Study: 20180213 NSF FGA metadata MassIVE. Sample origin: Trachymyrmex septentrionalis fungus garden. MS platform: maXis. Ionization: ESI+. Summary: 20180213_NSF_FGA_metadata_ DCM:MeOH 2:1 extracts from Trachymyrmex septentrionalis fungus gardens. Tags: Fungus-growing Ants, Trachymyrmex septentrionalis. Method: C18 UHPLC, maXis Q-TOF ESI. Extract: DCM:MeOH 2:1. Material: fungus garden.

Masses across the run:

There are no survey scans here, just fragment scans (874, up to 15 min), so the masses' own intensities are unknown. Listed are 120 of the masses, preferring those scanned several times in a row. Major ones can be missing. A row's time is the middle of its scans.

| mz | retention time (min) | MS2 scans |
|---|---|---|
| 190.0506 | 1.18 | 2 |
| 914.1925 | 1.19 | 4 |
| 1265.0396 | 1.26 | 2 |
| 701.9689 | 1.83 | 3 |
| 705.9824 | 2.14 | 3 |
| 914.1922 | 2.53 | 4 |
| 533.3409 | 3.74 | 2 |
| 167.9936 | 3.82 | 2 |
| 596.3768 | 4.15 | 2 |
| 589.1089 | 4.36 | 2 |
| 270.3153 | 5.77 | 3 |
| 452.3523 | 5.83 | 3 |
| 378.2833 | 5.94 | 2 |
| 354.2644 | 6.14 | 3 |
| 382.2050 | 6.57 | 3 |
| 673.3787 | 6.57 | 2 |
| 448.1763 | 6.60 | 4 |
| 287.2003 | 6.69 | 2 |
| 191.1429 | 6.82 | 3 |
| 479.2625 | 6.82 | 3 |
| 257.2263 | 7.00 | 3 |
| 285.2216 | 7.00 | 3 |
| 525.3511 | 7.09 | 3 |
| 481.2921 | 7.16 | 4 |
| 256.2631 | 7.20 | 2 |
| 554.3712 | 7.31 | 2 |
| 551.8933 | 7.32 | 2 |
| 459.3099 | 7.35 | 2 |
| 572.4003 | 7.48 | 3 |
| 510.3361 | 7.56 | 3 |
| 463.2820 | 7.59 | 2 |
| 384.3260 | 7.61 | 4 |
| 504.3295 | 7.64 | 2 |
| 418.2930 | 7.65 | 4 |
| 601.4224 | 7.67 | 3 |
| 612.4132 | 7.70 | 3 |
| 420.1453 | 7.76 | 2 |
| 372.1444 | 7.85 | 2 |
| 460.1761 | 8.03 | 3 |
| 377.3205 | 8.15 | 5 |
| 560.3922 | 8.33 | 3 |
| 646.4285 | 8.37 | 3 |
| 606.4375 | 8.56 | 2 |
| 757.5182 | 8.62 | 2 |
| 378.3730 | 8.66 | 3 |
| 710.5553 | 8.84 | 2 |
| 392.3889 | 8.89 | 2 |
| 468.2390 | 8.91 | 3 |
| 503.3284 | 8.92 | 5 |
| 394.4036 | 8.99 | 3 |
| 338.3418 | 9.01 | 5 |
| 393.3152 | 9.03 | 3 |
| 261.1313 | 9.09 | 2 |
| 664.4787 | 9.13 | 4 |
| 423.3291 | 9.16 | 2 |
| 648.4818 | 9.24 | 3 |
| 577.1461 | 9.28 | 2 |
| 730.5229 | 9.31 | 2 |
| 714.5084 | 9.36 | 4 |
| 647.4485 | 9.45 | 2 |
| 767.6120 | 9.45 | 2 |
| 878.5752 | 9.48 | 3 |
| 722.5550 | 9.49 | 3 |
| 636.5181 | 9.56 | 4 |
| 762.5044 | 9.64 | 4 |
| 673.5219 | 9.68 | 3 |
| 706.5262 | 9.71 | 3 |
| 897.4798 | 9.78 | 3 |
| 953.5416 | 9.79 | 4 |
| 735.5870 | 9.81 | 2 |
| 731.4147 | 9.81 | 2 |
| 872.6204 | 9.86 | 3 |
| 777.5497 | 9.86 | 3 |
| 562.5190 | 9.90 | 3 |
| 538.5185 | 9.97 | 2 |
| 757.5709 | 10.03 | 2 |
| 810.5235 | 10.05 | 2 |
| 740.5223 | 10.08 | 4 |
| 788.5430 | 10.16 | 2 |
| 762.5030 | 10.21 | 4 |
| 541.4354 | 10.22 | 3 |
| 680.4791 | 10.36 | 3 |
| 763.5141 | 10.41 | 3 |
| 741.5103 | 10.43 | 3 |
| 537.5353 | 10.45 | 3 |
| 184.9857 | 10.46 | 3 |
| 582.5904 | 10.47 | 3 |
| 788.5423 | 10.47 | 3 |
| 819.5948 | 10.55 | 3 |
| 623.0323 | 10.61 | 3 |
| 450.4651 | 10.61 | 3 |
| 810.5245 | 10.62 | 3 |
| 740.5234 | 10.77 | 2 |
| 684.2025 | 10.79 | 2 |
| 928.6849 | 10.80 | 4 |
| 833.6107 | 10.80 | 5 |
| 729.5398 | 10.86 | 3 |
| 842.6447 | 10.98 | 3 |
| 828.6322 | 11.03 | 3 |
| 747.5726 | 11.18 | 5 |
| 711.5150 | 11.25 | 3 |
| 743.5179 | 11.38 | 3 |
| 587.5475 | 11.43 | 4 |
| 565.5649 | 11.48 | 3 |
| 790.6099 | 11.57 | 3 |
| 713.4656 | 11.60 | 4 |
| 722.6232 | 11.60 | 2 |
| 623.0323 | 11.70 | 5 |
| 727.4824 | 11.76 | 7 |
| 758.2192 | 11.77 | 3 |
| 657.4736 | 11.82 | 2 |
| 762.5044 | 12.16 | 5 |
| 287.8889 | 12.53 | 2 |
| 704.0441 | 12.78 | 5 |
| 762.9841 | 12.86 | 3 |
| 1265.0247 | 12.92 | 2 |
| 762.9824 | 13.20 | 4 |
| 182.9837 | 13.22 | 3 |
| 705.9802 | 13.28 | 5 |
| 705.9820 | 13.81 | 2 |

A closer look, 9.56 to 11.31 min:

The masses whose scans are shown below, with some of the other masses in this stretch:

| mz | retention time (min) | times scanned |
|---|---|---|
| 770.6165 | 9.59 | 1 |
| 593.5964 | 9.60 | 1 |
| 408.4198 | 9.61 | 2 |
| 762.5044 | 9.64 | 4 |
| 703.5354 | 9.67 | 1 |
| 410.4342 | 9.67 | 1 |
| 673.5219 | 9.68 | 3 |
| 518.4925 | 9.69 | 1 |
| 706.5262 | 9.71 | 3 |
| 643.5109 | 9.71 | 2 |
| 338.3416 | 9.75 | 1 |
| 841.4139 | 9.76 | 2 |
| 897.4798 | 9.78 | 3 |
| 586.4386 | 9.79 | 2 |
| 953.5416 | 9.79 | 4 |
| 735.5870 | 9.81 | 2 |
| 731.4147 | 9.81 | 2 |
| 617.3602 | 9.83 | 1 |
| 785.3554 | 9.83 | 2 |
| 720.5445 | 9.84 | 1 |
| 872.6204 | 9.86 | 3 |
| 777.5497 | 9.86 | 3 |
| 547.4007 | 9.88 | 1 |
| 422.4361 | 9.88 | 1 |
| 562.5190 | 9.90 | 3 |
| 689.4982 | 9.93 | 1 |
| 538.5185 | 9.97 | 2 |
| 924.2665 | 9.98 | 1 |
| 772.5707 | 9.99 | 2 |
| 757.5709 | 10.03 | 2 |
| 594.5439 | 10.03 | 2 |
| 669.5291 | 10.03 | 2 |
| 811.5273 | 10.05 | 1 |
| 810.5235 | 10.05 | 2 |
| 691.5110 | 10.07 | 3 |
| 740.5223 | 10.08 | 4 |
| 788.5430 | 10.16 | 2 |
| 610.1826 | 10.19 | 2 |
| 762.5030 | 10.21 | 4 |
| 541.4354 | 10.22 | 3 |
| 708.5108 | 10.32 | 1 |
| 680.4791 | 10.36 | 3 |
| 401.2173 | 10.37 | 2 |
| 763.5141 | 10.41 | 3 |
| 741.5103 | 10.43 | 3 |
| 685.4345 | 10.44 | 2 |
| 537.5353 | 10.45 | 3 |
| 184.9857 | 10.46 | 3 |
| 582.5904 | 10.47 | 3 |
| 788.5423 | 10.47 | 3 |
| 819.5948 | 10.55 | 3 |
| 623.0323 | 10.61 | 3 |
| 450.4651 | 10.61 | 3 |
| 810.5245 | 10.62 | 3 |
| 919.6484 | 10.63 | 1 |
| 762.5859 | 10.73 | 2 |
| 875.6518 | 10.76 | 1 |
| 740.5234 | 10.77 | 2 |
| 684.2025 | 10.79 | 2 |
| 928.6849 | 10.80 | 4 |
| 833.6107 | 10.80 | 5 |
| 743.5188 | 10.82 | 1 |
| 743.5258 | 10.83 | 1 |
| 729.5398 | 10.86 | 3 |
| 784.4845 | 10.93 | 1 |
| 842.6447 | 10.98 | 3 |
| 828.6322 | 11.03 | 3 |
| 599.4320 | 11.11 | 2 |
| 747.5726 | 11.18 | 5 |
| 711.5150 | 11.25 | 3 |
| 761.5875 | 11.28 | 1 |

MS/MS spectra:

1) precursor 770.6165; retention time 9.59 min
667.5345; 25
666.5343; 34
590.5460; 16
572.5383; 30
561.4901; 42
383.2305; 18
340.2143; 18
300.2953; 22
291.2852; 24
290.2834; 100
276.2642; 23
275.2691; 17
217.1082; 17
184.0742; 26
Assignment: Ion formula probably C44H84NO9+. This scan alone may not settle the call. Estimated probability 0.81.
Peak formulas, by exact mass:
- m/z 217.1082 C10H17O5+
- m/z 290.2834 C20H36N+
- m/z 561.4901 C36H65O4+
- m/z 572.5383 C38H70NO2+
- m/z 590.5460 C38H72NO3+
- m/z 666.5343 C39H72NO7+

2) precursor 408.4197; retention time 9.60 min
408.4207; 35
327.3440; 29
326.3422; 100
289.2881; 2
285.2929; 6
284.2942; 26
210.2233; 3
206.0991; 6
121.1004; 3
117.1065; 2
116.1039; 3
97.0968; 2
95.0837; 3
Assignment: C27H54NO+; most likely C27H53NO as [M+H]+. No structure assigned. This scan alone may not settle the call. Estimated probability 0.81.
Structure candidates for C27H53NO [M+H]+, most likely first:
- CCCCCCCCCCCCCCCCCC(=O)N(C(C)C)C1CCCCC1 (in silico) (0.10)
- something else (0.90)
Peak formulas, by exact mass:
- m/z 284.2942 C18H38NO+
- m/z 326.3422 C21H44NO+ (loss of C6H10)
- m/z 408.4207 C27H54NO+ precursor

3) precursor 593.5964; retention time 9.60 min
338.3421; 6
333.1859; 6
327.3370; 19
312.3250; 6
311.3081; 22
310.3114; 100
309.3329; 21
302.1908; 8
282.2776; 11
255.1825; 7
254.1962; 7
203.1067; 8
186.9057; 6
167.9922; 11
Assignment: Ion formula probably C38H77N2O2+. Estimated probability 0.64. Class: Fatty Acyls.
Structure candidates for C38H76N2O2 [M+H]+, most likely first:
- CCCCCCCCCCCCCCCCCC(=O)NCCNC(=O)CCCCCCCCCCCCCCCCC (0.38)
- CC(C)CCCCCCCCCCCCCCC(=O)NCCNC(=O)CCCCCCCCCCCCCCC(C)C (0.08)
- something else (0.54)
Peak formulas, by exact mass:
- m/z 282.2776 C18H36NO+
- m/z 310.3114 C20H40NO+
- m/z 312.3250 C20H42NO+
- m/z 327.3370 C20H43N2O+
- m/z 338.3421 C22H44NO+

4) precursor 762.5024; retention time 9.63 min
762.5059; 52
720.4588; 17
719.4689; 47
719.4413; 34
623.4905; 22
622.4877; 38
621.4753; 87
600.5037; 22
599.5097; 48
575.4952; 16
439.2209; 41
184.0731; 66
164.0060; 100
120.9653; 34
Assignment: Ion formula probably C41H74NNaO8P+. Estimated probability 0.75. Class: Glycerophospholipids.
Peak formulas, by exact mass:
- m/z 622.4877 C35H70NNaO4P+
- m/z 720.4588 C38H68NNaO8P+ (loss of C3H6)
- m/z 762.5059 C41H74NNaO8P+ precursor

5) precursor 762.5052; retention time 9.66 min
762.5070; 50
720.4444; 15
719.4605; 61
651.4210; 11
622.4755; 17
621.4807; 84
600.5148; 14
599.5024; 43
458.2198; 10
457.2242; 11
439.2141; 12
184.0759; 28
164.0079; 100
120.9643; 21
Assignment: Ion formula probably C41H74NNaO8P+. Estimated probability 0.75. Class: Glycerophospholipids.
Peak formulas, by exact mass:
- m/z 164.0079 C2H8NNaO4P+
- m/z 184.0759 C12H10NO+
- m/z 621.4807 C39H66NaO4+
- m/z 719.4605 C39H69NaO8P+ (loss of C2H5N)
- m/z 762.5070 C41H74NNaO8P+ precursor

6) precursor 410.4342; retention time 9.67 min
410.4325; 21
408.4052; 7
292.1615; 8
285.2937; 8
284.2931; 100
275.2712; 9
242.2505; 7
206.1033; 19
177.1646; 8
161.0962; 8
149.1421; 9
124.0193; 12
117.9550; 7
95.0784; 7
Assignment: C27H56NO+; most likely C27H55NO as [M+H]+. No structure assigned. Estimated probability 0.84. Class: Fatty Acyls.
Structure candidates for C27H55NO [M+H]+, most likely first:
- N-nonyloctadecanamide, CCCCCCCCCCCCCCCCCC(=O)NCCCCCCCCC (0.38)
- N-(7-methyloctyl)octadecanamide, CCCCCCCCCCCCCCCCCC(=O)NCCCCCCC(C)C (0.18)
- something else (0.44)
Peak formulas, by exact mass:
- m/z 177.1646 C13H21+
- m/z 284.2931 C18H38NO+
- m/z 410.4325 C27H56NO+ precursor

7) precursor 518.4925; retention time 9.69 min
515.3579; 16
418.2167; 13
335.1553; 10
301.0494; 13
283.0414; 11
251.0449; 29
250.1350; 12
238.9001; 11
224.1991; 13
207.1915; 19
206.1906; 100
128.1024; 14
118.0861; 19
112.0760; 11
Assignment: Tentatively the lipid Cer 34:2;O2 (C34H65NO3, [M+H-H2O]+).

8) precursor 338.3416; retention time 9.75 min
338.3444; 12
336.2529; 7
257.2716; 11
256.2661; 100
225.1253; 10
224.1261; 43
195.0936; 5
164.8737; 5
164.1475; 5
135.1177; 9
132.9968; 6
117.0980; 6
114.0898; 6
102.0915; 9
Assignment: Ion formula probably C22H44NO+. Much of the strong signal is not assigned to this ion.

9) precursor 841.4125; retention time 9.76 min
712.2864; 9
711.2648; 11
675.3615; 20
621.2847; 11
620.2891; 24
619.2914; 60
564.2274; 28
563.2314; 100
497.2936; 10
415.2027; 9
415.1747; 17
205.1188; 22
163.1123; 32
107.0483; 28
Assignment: Ion formula C49H61O12+; adduct and structure open.

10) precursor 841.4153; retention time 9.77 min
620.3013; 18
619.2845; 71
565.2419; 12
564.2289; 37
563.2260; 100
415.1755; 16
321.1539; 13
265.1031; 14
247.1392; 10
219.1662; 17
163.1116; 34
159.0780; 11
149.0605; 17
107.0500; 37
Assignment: [M+H]+ of C49H60O12; best candidate, uncertain: CC(C)(C)c1cc(CCC(=O)OCC(COC(=O)CCc2ccc(O)cc2)(COC(=O)CCc2ccc(O)cc2)COC(=O)CCc2ccc(O)cc2)cc(C(C)(C)C)c1O. Estimated probability 0.59. Class: Carboxylic acids and derivatives. This scan alone may not settle the call.
Structure candidates for C49H60O12 [M+H]+, most likely first:
- CC(C)(C)c1cc(CCC(=O)OCC(COC(=O)CCc2ccc(O)cc2)(COC(=O)CCc2ccc(O)cc2)COC(=O)CCc2ccc(O)cc2)cc(C(C)(C)C)c1O (0.59)
- something else (0.41)
Peak formulas, by exact mass:
- m/z 107.0500 C7H7O+
- m/z 149.0605 C9H9O2+
- m/z 163.1116 C11H15O+
- m/z 321.1539 C14H25O8+
- m/z 415.1755 C23H27O7+
- m/z 563.2260 C32H35O9+
- m/z 565.2419 C32H37O9+
- m/z 619.2845 C36H43O9+

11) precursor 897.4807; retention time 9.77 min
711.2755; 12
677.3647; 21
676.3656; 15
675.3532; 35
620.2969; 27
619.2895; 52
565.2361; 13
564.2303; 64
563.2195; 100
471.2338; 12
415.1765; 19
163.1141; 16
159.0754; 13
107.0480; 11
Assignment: Ion formula probably C53H69O12+. Estimated probability 0.57.
Structure candidates for C53H68O12 [M+H]+, most likely first:
- CC(C)(C)c1cc(CCC(=O)OCC(COC(=O)CCc2ccc(O)cc2)(COC(=O)CCc2ccc(O)cc2)COC(=O)CCc2cc(C(C)(C)C)c(O)c(C(C)(C)C)c2)ccc1O (in silico) (0.14)
- something else (0.86)
Peak formulas, by exact mass:
- m/z 107.0480 C7H7O+
- m/z 619.2895 C36H43O9+
- m/z 675.3532 C40H51O9+
- m/z 677.3647 C40H53O9+
- m/z 711.2755 C41H43O11+

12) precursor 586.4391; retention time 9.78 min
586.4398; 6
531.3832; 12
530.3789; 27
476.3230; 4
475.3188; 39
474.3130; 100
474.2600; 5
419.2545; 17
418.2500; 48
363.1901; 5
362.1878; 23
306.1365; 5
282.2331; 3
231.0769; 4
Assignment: C36H61NO3P+; most likely C36H60NO3P as [M+H]+. No structure assigned. Estimated probability 0.80. Class: Benzene and substituted derivatives.
Structure candidates for C36H60NO3P [M+H]+, most likely first:
- CCCCN(CCCC)P(=O)(Oc1ccc(C(C)(C)C)cc1C(C)(C)C)Oc1ccc(C(C)(C)C)cc1C(C)(C)C (in silico) (0.11)
- CC(C)(C)c1cc(C(C)(C)C)c(OP(N)(=O)Oc2c(C(C)(C)C)cc(C(C)(C)C)cc2C(C)(C)C)c(C(C)(C)C)c1 (in silico) (0.03)
- something else (0.86)
Peak formulas, by exact mass:
- m/z 362.1878 C20H29NO3P+
- m/z 418.2500 C24H37NO3P+
- m/z 474.3130 C28H45NO3P+
- m/z 530.3789 C32H53NO3P+ (loss of C4H8)
- m/z 586.4398 C36H61NO3P+ precursor

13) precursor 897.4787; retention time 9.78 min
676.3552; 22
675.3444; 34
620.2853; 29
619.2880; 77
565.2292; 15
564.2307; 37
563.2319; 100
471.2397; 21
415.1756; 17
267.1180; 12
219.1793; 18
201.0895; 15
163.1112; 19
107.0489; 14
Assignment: Ion formula probably C53H69O12+. Estimated probability 0.57.
Structure candidates for C53H68O12 [M+H]+, most likely first:
- CC(C)(C)c1cc(CCC(=O)OCC(COC(=O)CCc2ccc(O)cc2)(COC(=O)CCc2ccc(O)cc2)COC(=O)CCc2cc(C(C)(C)C)c(O)c(C(C)(C)C)c2)ccc1O (in silico) (0.14)
- something else (0.86)
Peak formulas, by exact mass:
- m/z 107.0489 C7H7O+
- m/z 163.1112 C11H15O+
- m/z 201.0895 C13H13O2+
- m/z 267.1180 C21H15+
- m/z 415.1756 C23H27O7+
- m/z 565.2292 C28H37O12+
- m/z 619.2880 C36H43O9+

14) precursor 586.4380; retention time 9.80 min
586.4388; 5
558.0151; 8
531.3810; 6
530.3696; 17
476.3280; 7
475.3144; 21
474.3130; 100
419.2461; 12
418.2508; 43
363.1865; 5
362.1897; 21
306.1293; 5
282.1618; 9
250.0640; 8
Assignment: C36H61NO3P+; most likely C36H60NO3P as [M+H]+. No structure assigned. Estimated probability 0.80. Class: Benzene and substituted derivatives.
Structure candidates for C36H60NO3P [M+H]+, most likely first:
- CCCCN(CCCC)P(=O)(Oc1ccc(C(C)(C)C)cc1C(C)(C)C)Oc1ccc(C(C)(C)C)cc1C(C)(C)C (in silico) (0.11)
- CC(C)(C)c1cc(C(C)(C)C)c(OP(N)(=O)Oc2c(C(C)(C)C)cc(C(C)(C)C)cc2C(C)(C)C)c(C(C)(C)C)c1 (in silico) (0.03)
- something else (0.86)
Peak formulas, by exact mass:
- m/z 362.1897 C20H29NO3P+
- m/z 418.2508 C24H37NO3P+
- m/z 474.3130 C28H45NO3P+
- m/z 476.3280 C28H47NO3P+
- m/z 586.4388 C36H61NO3P+ precursor

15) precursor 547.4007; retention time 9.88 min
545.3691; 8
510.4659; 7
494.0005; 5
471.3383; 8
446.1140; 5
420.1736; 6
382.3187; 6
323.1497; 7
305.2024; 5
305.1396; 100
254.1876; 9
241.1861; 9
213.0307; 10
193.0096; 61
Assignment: C33H55O6+; most likely C33H54O6 as [M+H]+. No structure assigned. Estimated probability 0.87. Class: Benzene and substituted derivatives. This scan alone may not settle the call.
Peak formulas, by exact mass:
- m/z 305.1396 C17H21O5+
- m/z 323.1497 C17H23O6+

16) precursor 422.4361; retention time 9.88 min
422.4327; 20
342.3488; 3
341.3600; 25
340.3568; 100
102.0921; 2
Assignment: [M+H]+ of C28H55NO; probably N-cyclohexyldocosanamide, CCCCCCCCCCCCCCCCCCCCCC(=O)NC1CCCCC1 or a near isomer. Estimated probability 0.72. Class: Fatty Acyls.
Peak formulas, by exact mass:
- m/z 340.3568 C22H46NO+ (loss of C6H10)
- m/z 422.4327 C28H56NO+ precursor

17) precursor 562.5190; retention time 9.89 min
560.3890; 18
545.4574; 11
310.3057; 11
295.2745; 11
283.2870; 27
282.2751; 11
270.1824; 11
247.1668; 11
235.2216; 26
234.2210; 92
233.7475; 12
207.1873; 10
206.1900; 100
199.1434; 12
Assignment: Tentatively the lipid Cer 36:3;O2 (C36H67NO3, [M+H]+). Estimated probability 0.58.
Peak formulas, by exact mass:
- m/z 206.1900 C14H24N+
- m/z 234.2210 C16H28N+
- m/z 247.1668 C16H23O2+

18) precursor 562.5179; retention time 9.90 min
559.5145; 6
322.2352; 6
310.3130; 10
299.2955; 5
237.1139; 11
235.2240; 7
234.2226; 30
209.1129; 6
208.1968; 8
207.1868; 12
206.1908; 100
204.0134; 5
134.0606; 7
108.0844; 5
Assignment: Tentatively the lipid Cer 36:3;O2 (C36H67NO3, [M+H]+). Estimated probability 0.58.
Peak formulas, by exact mass:
- m/z 134.0606 C8H8NO+
- m/z 206.1908 C14H24N+
- m/z 234.2226 C16H28N+
- m/z 299.2955 C19H39O2+
- m/z 322.2352 C19H32NO3+

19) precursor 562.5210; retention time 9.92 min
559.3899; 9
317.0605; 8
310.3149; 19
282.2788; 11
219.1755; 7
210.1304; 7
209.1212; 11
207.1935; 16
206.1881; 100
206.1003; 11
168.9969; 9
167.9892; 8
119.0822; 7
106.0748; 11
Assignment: Tentatively the lipid Cer 36:3;O2 (C36H67NO3, [M+H]+). This scan alone may not settle the call. Estimated probability 0.54.
Peak formulas, by exact mass:
- m/z 206.1881 C14H24N+
- m/z 219.1755 C15H23O+
- m/z 282.2788 C18H36NO+

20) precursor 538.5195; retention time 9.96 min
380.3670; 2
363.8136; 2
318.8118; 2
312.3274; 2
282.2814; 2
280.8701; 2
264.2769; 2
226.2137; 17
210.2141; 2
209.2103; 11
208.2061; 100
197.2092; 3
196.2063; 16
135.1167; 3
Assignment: Tentatively the lipid Cer 34:1;O2 (C34H67NO3, [M+H]+). This scan alone may not settle the call. Estimated probability 0.54.
Peak formulas, by exact mass:
- m/z 196.2063 C13H26N+
- m/z 208.2061 C14H26N+

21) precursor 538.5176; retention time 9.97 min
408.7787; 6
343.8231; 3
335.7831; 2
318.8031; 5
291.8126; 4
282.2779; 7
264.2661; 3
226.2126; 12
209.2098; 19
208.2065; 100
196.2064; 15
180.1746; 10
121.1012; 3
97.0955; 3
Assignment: Tentatively the lipid Cer 34:1;O2 (C34H67NO3, [M+H]+). This scan alone may not settle the call. Estimated probability 0.54.
Peak formulas, by exact mass:
- m/z 180.1746 C12H22N+
- m/z 196.2064 C13H26N+
- m/z 208.2065 C14H26N+
- m/z 282.2779 C18H36NO+

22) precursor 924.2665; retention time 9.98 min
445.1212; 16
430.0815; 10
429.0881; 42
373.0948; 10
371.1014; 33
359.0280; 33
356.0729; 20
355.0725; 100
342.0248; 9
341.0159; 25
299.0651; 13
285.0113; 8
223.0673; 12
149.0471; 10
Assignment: Likely siloxane background ion. Estimated probability 0.95.

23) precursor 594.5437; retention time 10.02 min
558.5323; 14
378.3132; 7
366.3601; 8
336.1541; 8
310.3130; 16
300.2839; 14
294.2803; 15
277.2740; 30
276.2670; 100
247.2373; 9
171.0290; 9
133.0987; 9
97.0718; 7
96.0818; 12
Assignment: Ion formula C37H72NO4+; adduct and structure open. Estimated probability 0.94.
Peak formulas, by exact mass:
- m/z 96.0818 C6H10N+
- m/z 276.2670 C19H34N+
- m/z 294.2803 C19H36NO+

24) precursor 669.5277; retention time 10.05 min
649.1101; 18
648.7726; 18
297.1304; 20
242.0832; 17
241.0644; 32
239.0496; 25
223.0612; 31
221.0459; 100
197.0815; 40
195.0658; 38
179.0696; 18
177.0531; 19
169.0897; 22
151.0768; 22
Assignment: Ion formula probably C39H73O8+. This scan alone may not settle the call.

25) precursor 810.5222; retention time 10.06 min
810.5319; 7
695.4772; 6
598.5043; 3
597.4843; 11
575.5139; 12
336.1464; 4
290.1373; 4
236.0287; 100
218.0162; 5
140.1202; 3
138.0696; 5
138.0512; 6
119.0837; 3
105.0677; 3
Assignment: C42H78NNaO10P+; most likely C42H78NO10P as [M+Na]+. No structure assigned. Estimated probability 0.86. Class: Glycerophospholipids. This scan alone may not settle the call.
Structure candidates for C42H78NO10P [M+Na]+, most likely first:
- CCCCCC=CCC=CCCCCCCCC(=O)OC(COC(=O)CCCCCCCCCCCCCCC)COP(=O)(O)OCCNC(C)C(=O)O (0.38)
- something else (0.62)
Peak formulas, by exact mass:
- m/z 138.0512 C5H9NNaO2+
- m/z 236.0287 C5H12NNaO6P+
- m/z 810.5319 C42H78NNaO10P+ precursor

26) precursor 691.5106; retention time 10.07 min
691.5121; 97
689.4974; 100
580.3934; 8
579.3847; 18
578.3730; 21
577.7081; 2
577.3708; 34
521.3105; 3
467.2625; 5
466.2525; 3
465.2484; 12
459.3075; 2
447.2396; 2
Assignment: Ion formula probably C39H72NaO8+. This ion alone may not settle the call.

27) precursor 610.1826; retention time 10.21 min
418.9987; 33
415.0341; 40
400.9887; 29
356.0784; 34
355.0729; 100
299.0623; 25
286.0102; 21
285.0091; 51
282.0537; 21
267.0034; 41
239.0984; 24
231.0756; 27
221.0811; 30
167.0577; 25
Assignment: Likely siloxane background ion. This scan alone may not settle the call. Estimated probability 0.93.

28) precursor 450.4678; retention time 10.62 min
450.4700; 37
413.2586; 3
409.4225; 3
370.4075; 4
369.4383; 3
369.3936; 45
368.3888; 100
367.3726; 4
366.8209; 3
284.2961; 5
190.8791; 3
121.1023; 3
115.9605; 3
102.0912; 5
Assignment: Ion formula C30H60NO+; adduct and structure open. Estimated probability 0.90.
Structure candidates for C30H59NO [M+H]+, most likely first:
- CCCCCCCCCCCCCCCCCCCCCCCC(=O)NC1CCCCC1 (in silico) (0.10)
- something else (0.90)
Peak formulas, by exact mass:
- m/z 102.0912 C5H12NO+
- m/z 284.2961 C18H38NO+
- m/z 368.3888 C24H50NO+ (loss of C6H10)
- m/z 450.4700 C30H60NO+ precursor

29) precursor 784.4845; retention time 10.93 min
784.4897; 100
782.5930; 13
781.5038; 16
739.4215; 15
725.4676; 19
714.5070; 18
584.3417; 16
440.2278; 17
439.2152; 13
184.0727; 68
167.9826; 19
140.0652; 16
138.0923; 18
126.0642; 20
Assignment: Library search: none. Formula: undetermined. By mass alone: 138.0923 C8H12NO+.

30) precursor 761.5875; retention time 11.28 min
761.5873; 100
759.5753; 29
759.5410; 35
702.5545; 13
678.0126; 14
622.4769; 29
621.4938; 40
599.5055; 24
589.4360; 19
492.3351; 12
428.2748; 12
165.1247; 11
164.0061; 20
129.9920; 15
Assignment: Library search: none. Formula: undetermined.

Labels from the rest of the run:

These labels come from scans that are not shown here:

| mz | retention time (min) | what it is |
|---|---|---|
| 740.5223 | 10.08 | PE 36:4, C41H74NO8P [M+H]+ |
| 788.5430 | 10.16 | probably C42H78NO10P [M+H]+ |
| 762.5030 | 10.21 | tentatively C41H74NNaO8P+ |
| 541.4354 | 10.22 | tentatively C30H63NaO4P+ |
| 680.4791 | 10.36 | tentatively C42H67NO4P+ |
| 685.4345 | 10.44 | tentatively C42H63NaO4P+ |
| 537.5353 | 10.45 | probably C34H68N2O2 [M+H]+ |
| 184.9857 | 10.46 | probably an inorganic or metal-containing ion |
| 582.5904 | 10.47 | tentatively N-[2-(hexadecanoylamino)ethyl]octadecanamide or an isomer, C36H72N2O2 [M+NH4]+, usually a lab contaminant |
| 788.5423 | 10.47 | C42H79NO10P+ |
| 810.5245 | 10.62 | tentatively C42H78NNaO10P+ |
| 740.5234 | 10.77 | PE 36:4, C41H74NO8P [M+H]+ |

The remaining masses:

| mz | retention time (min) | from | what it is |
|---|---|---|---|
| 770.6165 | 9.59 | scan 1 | tentatively C44H84NO9+ |
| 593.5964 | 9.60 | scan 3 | tentatively C38H77N2O2+ |
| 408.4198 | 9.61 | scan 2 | probably C27H53NO [M+H]+ |
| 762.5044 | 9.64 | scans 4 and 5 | tentatively C41H74NNaO8P+ |
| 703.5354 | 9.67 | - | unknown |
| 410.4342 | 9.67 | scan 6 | probably C27H55NO [M+H]+ |
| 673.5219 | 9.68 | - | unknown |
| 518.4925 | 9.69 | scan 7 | tentatively Cer 34:2;O2, C34H65NO3 [M+H-H2O]+ |
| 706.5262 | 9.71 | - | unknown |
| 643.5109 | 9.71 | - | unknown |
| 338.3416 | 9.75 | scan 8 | tentatively C22H44NO+ (the spectrum may be mixed) |
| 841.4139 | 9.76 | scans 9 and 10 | tentatively CC(C)(C)c1cc(CCC(=O)OCC(COC(=O)CCc2ccc(O)cc2)(COC(=O)CCc2ccc(O)cc2)COC(=O)CCc2ccc(O)cc2)cc(C(C)(C)C)c1O, C49H60O12 [M+H]+, usually a lab contaminant |
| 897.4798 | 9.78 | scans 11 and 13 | tentatively C53H69O12+ |
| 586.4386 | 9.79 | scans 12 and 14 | probably C36H60NO3P [M+H]+ |
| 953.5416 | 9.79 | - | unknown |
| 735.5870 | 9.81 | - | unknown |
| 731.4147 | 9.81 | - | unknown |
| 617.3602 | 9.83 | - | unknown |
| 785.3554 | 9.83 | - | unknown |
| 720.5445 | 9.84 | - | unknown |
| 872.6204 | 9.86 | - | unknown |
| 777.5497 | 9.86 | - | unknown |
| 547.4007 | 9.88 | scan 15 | probably C33H54O6 [M+H]+ |
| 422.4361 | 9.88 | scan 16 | likely N-cyclohexyldocosanamide or an isomer, C28H55NO [M+H]+, usually a lab contaminant |
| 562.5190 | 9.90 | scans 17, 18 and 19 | tentatively Cer 36:3;O2, C36H67NO3 [M+H]+ |
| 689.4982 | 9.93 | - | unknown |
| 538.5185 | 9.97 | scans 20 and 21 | tentatively Cer 34:1;O2, C34H67NO3 [M+H]+ |
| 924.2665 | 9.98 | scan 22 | probably a siloxane background ion |
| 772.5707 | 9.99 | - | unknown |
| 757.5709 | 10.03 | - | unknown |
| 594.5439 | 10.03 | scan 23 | C37H72NO4+ |
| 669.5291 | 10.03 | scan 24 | tentatively C39H73O8+ |
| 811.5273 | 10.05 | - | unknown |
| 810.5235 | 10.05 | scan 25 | probably C42H78NO10P [M+Na]+ |
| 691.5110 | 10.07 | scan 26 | tentatively C39H72NaO8+ |
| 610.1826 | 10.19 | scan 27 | probably a siloxane background ion |
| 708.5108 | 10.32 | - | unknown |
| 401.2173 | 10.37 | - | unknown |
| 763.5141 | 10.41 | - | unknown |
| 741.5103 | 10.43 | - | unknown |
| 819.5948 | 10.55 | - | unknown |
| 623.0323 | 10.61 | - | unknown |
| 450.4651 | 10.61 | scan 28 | C30H60NO+ |
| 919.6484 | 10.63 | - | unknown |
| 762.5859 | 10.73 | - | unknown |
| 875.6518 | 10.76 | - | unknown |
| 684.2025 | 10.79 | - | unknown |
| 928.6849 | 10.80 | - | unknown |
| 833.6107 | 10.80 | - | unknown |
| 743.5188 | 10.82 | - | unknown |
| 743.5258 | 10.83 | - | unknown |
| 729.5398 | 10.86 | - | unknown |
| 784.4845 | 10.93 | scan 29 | unknown |
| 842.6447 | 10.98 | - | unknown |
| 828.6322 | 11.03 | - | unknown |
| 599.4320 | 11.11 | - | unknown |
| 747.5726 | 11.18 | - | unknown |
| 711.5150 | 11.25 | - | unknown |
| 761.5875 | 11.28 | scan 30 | unknown |